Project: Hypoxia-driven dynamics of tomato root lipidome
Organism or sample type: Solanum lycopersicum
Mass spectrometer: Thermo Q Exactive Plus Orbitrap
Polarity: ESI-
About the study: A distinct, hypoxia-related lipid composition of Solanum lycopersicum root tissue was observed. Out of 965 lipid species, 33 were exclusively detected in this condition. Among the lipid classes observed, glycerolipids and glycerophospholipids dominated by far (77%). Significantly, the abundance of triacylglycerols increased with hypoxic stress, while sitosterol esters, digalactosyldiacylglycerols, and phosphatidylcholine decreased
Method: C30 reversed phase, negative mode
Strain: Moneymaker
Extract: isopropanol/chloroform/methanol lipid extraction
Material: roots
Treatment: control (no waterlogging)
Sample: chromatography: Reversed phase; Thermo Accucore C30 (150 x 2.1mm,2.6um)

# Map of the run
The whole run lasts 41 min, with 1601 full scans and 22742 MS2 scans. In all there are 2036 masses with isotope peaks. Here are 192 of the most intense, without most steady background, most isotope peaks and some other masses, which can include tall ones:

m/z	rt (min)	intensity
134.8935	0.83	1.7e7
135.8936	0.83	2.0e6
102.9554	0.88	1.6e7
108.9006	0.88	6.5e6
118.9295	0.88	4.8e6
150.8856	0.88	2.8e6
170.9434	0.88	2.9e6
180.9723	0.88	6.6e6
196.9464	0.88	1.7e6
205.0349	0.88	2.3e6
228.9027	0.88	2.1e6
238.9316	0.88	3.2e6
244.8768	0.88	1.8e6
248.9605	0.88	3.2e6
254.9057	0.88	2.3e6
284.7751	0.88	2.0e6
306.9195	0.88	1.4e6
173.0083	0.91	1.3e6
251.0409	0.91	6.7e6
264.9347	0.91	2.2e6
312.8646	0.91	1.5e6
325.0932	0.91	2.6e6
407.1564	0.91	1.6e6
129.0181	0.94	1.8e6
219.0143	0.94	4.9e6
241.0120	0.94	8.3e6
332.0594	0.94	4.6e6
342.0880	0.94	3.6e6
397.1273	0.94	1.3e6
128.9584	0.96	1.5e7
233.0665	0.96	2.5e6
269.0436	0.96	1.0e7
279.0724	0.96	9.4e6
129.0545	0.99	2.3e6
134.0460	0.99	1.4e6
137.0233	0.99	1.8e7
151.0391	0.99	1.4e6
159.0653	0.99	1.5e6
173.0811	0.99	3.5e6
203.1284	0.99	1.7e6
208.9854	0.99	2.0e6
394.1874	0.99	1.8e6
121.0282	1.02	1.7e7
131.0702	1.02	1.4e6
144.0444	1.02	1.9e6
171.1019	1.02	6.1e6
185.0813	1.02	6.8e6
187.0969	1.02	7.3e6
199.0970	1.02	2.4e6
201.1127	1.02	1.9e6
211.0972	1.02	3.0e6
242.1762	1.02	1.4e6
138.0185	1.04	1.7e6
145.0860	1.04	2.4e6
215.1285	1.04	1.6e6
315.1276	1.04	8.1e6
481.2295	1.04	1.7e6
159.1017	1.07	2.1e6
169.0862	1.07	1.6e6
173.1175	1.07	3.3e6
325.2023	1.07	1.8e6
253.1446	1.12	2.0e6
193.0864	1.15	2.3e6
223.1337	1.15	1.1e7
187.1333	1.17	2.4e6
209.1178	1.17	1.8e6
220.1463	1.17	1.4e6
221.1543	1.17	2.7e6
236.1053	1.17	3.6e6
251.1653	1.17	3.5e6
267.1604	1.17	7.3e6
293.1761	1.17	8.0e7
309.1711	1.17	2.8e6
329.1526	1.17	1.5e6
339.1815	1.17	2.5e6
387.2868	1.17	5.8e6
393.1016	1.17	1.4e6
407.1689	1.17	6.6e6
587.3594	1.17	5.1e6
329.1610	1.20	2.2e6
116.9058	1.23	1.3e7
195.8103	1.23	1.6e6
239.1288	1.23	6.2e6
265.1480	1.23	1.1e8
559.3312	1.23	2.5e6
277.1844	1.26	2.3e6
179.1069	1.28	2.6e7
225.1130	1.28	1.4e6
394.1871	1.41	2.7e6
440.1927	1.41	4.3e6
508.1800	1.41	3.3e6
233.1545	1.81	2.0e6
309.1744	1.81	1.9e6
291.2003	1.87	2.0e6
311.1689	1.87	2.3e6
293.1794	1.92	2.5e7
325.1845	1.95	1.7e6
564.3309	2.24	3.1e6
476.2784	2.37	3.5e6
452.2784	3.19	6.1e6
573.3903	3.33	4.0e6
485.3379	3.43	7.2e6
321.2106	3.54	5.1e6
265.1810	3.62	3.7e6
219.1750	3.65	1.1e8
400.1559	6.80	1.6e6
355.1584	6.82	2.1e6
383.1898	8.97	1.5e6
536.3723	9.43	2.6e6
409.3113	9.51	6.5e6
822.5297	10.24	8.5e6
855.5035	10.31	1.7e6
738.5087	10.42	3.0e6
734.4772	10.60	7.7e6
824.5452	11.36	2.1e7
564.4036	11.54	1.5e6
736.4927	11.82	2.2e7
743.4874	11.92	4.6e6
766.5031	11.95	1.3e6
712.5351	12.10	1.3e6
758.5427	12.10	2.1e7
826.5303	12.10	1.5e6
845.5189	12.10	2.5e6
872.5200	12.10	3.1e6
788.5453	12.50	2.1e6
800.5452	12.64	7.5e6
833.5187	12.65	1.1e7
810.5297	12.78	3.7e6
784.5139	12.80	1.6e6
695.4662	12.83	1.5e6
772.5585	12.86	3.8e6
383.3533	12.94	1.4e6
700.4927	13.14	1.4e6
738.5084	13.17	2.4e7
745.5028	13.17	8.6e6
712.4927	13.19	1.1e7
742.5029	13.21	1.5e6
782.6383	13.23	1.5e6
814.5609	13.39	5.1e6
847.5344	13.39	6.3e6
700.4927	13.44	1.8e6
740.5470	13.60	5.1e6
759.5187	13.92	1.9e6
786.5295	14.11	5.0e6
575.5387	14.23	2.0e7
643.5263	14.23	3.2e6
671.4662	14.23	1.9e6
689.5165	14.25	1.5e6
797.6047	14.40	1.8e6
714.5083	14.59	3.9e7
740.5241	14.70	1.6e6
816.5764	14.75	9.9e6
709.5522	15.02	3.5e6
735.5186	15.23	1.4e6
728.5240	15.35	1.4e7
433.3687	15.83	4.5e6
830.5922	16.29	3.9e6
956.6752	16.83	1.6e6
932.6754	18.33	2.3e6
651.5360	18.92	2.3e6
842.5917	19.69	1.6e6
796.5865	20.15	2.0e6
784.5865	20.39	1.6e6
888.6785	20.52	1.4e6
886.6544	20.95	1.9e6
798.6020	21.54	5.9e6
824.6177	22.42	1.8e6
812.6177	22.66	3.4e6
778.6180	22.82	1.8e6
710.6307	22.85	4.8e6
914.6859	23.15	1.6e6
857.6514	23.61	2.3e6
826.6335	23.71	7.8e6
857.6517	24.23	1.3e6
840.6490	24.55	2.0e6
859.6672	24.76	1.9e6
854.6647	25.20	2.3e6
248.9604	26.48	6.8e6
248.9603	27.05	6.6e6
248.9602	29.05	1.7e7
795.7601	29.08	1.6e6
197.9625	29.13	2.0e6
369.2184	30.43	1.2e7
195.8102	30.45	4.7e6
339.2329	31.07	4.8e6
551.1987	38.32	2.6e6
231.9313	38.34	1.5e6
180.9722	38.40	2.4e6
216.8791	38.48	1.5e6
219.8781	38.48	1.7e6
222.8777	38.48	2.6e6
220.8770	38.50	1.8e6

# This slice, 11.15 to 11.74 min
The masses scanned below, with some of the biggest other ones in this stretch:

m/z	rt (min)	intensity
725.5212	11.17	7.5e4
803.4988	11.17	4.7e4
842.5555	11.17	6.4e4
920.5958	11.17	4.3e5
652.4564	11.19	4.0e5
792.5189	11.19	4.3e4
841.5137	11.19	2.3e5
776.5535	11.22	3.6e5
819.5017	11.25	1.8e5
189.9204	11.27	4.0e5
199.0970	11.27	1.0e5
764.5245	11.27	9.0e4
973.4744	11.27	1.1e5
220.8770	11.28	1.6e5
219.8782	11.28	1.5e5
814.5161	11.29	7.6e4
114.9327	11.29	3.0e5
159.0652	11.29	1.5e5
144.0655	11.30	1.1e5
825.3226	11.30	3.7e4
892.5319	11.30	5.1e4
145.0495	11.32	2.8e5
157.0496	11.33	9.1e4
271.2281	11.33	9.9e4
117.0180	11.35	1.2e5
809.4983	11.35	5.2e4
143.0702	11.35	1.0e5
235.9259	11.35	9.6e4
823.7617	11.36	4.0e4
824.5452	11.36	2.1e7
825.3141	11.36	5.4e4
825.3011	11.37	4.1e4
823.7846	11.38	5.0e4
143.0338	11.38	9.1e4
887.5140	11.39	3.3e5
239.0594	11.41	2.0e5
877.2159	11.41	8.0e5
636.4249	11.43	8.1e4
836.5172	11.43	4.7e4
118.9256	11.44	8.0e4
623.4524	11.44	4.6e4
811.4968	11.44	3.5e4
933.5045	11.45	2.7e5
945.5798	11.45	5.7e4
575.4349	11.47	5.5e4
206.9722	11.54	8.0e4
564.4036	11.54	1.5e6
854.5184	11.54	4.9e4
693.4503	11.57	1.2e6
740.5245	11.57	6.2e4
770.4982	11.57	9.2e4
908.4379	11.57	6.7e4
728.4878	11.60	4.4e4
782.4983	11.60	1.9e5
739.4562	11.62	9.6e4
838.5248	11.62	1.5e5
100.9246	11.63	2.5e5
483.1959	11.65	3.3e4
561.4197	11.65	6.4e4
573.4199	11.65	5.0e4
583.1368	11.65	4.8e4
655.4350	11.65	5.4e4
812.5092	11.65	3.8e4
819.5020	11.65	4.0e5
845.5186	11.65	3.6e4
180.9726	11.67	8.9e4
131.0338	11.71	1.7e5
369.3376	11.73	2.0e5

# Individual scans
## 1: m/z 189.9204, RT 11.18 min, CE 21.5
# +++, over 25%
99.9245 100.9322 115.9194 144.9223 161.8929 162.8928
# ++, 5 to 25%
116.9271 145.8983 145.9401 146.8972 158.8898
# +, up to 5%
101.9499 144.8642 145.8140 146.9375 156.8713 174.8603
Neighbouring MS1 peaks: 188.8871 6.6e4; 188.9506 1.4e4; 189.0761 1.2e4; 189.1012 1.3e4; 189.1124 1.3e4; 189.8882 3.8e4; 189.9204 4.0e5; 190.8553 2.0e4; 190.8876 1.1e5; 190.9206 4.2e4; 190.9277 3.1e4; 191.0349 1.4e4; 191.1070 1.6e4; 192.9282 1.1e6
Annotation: Reads as inorganic or metal-containing ion. Estimated probability 0.80.

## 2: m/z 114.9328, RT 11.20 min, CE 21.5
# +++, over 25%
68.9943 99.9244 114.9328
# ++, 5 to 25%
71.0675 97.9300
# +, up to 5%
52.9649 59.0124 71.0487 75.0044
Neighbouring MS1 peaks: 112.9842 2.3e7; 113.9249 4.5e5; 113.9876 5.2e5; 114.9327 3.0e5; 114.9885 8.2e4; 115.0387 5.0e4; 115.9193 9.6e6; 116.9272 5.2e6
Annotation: Reads as inorganic or metal-containing ion. This scan alone may not settle the call. Estimated probability 0.78.

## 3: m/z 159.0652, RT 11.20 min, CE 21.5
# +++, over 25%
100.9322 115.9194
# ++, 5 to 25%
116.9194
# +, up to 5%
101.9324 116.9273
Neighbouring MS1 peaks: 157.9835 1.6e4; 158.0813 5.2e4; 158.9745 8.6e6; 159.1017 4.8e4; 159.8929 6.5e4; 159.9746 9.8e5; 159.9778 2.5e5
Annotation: Reads as inorganic or metal-containing ion. Estimated probability 0.80. The spectrum may be mixed.

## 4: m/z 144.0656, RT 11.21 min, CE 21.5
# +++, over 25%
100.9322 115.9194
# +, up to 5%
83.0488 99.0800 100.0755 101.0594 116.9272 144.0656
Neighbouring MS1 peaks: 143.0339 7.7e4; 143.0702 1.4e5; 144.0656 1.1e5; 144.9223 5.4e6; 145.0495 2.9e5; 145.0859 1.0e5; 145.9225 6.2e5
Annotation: Reads as inorganic or metal-containing ion. Estimated probability 0.80.

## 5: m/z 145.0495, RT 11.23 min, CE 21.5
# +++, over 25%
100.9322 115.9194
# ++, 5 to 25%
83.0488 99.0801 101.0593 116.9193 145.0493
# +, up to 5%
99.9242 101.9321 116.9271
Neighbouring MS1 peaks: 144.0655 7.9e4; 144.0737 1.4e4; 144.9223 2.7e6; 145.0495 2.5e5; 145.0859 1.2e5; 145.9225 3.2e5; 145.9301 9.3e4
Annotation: Reads as inorganic or metal-containing ion. Estimated probability 0.80. The spectrum may be mixed.

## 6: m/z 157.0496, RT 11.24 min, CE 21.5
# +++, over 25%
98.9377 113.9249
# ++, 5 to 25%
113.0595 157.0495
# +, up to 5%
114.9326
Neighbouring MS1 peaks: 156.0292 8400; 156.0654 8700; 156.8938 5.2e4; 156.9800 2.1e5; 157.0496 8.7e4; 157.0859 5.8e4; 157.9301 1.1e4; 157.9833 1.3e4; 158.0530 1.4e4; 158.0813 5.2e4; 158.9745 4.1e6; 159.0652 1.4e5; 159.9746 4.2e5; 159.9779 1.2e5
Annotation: Reads as inorganic or metal-containing ion. Estimated probability 0.80. The spectrum may be mixed.

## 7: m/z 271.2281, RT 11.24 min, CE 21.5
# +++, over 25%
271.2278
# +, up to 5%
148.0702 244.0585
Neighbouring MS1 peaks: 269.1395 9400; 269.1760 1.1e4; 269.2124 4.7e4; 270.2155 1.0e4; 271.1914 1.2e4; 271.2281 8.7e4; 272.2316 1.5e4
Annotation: Best ion formula, uncertain: C16H31O3-. This scan alone may not settle the call.

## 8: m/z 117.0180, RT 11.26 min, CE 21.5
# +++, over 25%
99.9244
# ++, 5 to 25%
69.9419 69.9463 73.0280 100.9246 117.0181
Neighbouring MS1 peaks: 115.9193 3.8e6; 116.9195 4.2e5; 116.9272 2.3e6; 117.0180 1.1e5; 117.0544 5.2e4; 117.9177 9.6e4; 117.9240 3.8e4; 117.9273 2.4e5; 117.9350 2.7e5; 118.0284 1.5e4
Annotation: Reads as inorganic or metal-containing ion. Estimated probability 0.80. The spectrum may be mixed.

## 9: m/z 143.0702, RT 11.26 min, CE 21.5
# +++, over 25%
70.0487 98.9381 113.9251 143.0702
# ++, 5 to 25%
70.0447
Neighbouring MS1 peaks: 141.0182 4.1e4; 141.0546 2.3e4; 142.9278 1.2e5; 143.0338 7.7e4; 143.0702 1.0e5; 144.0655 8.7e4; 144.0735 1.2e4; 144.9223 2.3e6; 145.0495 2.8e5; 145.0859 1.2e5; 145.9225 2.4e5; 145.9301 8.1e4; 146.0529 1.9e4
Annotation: Reads as inorganic or metal-containing ion. This scan alone may not settle the call. Estimated probability 0.78. The spectrum may be mixed.

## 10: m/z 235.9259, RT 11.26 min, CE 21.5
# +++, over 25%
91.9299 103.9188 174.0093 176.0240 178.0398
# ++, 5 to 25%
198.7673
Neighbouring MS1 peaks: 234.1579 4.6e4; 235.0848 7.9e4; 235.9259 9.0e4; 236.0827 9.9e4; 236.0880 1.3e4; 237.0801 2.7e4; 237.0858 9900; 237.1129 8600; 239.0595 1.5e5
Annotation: Reads as inorganic or metal-containing ion. This scan alone may not settle the call. Estimated probability 0.78. The spectrum may be mixed.

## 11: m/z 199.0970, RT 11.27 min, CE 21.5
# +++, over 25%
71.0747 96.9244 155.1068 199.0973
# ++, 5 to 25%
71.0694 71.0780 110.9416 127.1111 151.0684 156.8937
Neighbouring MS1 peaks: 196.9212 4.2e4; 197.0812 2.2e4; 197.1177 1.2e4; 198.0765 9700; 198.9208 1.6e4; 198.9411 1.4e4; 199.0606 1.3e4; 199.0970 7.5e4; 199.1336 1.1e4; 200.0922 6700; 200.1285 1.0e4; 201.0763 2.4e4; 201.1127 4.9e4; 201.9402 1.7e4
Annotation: Best ion formula, uncertain: C10H15O4-. This scan alone may not settle the call.

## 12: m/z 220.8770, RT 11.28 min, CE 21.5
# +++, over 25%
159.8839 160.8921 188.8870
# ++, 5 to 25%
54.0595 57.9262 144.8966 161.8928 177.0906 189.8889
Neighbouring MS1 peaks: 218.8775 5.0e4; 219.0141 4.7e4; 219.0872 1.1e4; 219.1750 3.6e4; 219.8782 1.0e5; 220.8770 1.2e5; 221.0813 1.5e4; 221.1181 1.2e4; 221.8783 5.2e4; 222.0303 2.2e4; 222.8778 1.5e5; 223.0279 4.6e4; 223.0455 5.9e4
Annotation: Reads as inorganic or metal-containing ion. Estimated probability 0.80.

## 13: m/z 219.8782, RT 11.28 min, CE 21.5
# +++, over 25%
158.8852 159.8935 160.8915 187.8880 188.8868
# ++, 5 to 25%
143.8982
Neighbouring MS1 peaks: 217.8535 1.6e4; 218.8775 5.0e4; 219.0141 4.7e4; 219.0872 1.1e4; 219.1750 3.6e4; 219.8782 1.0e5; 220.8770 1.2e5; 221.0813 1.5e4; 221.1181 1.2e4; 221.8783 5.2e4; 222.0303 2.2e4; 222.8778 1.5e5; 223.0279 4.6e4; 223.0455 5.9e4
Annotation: Reads as inorganic or metal-containing ion. Estimated probability 0.80.

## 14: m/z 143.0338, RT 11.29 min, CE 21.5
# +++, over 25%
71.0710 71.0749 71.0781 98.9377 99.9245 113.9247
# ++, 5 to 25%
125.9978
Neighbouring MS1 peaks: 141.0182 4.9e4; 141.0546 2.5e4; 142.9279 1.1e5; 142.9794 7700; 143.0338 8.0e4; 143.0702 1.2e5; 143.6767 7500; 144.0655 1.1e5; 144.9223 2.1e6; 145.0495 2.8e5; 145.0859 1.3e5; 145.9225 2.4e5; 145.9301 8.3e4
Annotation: Reads as inorganic or metal-containing ion. This scan alone may not settle the call. Estimated probability 0.78. The spectrum may be mixed.

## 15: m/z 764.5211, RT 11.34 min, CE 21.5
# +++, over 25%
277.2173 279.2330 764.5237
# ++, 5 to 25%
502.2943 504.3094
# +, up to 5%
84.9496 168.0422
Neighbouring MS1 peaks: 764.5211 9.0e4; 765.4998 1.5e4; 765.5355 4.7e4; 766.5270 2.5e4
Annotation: Ion C43H75NO8P-, likely [M-H]- of C43H76NO8P; structure open. Estimated probability 0.95. Class: Glycerophospholipids.
Peak assignments:
277.2173: C18H29O2-
279.2330: C18H31O2-
502.2943: C25H45NO7P-
504.3094: C25H47NO7P-
764.5237: C43H75NO8P- precursor

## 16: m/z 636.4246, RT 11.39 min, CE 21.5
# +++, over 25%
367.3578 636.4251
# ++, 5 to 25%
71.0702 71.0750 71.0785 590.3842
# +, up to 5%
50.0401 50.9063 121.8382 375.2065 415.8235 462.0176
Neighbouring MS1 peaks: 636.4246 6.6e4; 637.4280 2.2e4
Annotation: A weak lead: LPS 26:0, C32H64NO9P, [M-H]-. Estimated probability 0.62.
Peak assignments:
367.3578: C24H47O2-
590.3842: C30H57NO8P-
636.4251: C32H63NO9P- precursor

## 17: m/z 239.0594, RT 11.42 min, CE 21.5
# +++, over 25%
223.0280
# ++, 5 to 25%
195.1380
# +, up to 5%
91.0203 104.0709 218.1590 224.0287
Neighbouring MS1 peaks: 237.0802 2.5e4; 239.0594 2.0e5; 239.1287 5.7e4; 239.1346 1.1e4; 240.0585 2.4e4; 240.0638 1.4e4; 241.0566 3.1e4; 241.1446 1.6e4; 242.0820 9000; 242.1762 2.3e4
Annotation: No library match. Formula candidates: C8H15O6S- 0.15.

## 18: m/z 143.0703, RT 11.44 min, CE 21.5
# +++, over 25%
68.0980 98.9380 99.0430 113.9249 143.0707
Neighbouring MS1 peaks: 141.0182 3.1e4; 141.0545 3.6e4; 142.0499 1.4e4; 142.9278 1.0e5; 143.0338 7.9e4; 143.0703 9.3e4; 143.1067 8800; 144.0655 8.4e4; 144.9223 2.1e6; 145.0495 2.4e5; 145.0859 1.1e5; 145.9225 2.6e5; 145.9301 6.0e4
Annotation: Reads as inorganic or metal-containing ion. This scan alone may not settle the call. Estimated probability 0.78. The spectrum may be mixed.

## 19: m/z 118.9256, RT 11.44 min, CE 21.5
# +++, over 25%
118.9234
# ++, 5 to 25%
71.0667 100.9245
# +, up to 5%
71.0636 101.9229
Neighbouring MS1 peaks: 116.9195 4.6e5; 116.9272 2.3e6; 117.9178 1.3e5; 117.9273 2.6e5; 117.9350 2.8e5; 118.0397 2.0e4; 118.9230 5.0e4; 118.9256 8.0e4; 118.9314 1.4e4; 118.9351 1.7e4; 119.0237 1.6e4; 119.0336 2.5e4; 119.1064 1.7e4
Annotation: Reads as inorganic or metal-containing ion. This scan alone may not settle the call. Estimated probability 0.78. The spectrum may be mixed.

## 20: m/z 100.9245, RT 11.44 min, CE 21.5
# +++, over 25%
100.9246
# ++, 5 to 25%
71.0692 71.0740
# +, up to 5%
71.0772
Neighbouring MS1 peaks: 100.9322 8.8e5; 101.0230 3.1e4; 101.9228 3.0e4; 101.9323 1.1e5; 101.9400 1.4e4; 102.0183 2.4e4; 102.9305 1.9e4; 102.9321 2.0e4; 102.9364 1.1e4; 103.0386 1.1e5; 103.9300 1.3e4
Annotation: Reads as inorganic or metal-containing ion. This scan alone may not settle the call. Estimated probability 0.78. The spectrum may be mixed.

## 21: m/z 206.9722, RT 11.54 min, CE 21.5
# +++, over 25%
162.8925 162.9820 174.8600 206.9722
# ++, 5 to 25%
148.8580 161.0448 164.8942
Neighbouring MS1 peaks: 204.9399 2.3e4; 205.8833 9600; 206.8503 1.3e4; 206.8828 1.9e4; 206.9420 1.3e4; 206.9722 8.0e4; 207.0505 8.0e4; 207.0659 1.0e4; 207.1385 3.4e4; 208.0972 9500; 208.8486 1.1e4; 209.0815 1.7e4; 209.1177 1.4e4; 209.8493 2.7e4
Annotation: Reads as inorganic or metal-containing ion. Estimated probability 0.80. The spectrum may be mixed.

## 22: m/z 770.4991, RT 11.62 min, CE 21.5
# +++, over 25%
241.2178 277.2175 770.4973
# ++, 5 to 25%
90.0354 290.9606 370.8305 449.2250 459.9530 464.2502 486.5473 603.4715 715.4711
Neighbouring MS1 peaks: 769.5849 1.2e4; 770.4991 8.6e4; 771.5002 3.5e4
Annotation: Lipid PS 35:3 (C41H74NO10P, [M-H]-); chains and positions are not fixed. This scan alone may not settle the call. Estimated probability 0.93.
Peak assignments:
90.0354: C6H4N-
241.2178: C15H29O2-
277.2175: C18H29O2-
770.4973: C41H73NO10P- precursor

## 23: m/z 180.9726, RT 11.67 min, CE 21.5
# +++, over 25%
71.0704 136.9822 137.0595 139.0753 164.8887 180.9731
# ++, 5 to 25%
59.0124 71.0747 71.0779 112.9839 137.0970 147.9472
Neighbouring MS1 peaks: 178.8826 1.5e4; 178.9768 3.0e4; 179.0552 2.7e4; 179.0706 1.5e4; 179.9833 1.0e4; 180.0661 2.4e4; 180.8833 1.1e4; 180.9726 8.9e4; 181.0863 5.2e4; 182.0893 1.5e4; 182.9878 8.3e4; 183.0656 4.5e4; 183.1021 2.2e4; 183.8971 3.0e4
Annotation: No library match. No formula scored well. Neutral losses: CO2 to 136.9822.

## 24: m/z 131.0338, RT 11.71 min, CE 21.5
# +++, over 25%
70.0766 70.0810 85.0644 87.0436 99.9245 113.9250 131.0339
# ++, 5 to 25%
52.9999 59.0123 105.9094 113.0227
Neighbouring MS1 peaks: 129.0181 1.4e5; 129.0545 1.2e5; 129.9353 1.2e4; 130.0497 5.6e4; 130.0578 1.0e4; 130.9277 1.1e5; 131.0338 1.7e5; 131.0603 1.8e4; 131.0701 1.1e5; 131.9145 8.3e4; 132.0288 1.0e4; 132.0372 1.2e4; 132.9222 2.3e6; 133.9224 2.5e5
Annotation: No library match. No formula scored well. Neutral losses: CO2 to 87.0436. The spectrum may be mixed.

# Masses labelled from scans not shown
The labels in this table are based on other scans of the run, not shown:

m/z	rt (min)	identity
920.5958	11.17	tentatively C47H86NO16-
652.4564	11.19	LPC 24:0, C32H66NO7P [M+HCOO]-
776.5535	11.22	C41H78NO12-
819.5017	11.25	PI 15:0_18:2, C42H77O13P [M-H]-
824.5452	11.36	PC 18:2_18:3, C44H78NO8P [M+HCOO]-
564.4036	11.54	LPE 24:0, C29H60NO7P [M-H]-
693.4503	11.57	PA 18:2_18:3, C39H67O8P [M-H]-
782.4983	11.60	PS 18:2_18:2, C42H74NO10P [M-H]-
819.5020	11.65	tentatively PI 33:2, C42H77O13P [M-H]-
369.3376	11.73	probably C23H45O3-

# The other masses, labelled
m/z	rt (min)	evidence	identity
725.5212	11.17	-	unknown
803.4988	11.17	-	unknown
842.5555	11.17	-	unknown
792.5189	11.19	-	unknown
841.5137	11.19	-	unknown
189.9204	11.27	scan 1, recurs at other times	probably an inorganic or metal-containing ion (perhaps background, or a peak's tail)
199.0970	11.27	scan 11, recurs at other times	tentatively C10H15O4- (perhaps background, or a peak's tail)
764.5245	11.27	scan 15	probably C43H76NO8P [M-H]-
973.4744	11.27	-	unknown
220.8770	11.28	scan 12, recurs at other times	probably an inorganic or metal-containing ion (perhaps background, or a peak's tail)
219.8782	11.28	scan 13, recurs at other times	probably an inorganic or metal-containing ion (perhaps background, or a peak's tail)
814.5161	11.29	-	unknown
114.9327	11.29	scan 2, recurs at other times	probably an inorganic or metal-containing ion (perhaps background, or a peak's tail)
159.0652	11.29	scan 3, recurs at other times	probably an inorganic or metal-containing ion (perhaps background, or a peak's tail)
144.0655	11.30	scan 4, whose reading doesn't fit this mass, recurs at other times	unknown (perhaps background, or a peak's tail)
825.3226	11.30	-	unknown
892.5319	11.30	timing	probably [M+HCOO+HCOONa]- of the molecule that gives 824.5452 (PC 18:2_18:3)
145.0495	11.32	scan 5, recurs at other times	probably an inorganic or metal-containing ion (perhaps background, or a peak's tail)
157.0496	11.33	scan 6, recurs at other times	probably an inorganic or metal-containing ion (perhaps background, or a peak's tail)
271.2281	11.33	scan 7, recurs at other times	tentatively C16H31O3- (perhaps background, or a peak's tail)
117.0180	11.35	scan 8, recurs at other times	probably an inorganic or metal-containing ion (perhaps background, or a peak's tail)
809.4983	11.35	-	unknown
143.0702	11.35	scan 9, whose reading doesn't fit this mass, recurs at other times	unknown (perhaps background, or a peak's tail)
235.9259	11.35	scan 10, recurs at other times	probably an inorganic or metal-containing ion (perhaps background, or a peak's tail)
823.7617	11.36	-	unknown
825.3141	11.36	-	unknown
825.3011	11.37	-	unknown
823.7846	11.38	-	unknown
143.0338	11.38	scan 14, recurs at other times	probably an inorganic or metal-containing ion (perhaps background, or a peak's tail)
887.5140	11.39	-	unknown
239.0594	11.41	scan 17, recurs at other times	unknown (perhaps background, or a peak's tail)
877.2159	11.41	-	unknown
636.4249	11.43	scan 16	tentatively LPS 26:0, C32H64NO9P [M-H]-
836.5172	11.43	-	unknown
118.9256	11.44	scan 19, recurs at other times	probably an inorganic or metal-containing ion (perhaps background, or a peak's tail)
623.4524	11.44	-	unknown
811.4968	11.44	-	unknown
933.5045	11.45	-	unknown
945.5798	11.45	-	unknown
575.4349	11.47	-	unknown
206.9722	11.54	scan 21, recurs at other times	probably an inorganic or metal-containing ion (perhaps background, or a peak's tail)
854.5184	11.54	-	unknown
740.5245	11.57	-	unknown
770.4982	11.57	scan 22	likely PS 35:3, C41H74NO10P [M-H]-
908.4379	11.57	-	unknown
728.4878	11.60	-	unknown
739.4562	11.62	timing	probably [M+HCOO]- of the molecule that gives 693.4503 (PA 18:2_18:3)
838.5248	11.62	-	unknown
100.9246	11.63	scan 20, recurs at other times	probably an inorganic or metal-containing ion (perhaps background, or a peak's tail)
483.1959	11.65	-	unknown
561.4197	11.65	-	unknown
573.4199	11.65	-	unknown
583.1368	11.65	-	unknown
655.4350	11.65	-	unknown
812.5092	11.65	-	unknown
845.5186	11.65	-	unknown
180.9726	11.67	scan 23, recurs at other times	unknown (perhaps background, or a peak's tail)
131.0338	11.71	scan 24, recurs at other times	unknown (perhaps background, or a peak's tail)

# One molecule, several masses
- At 11.36 min, 2 masses probably come from one molecule, PC 18:2_18:3 (C44H78NO8P): 824.5452 [M+HCOO]- and 892.5319 [M+HCOO+HCOONa]-.
- At 11.57 min, 2 masses probably come from one molecule, PA 18:2_18:3 (C39H67O8P): 693.4503 [M-H]- and 739.4562 [M+HCOO]-.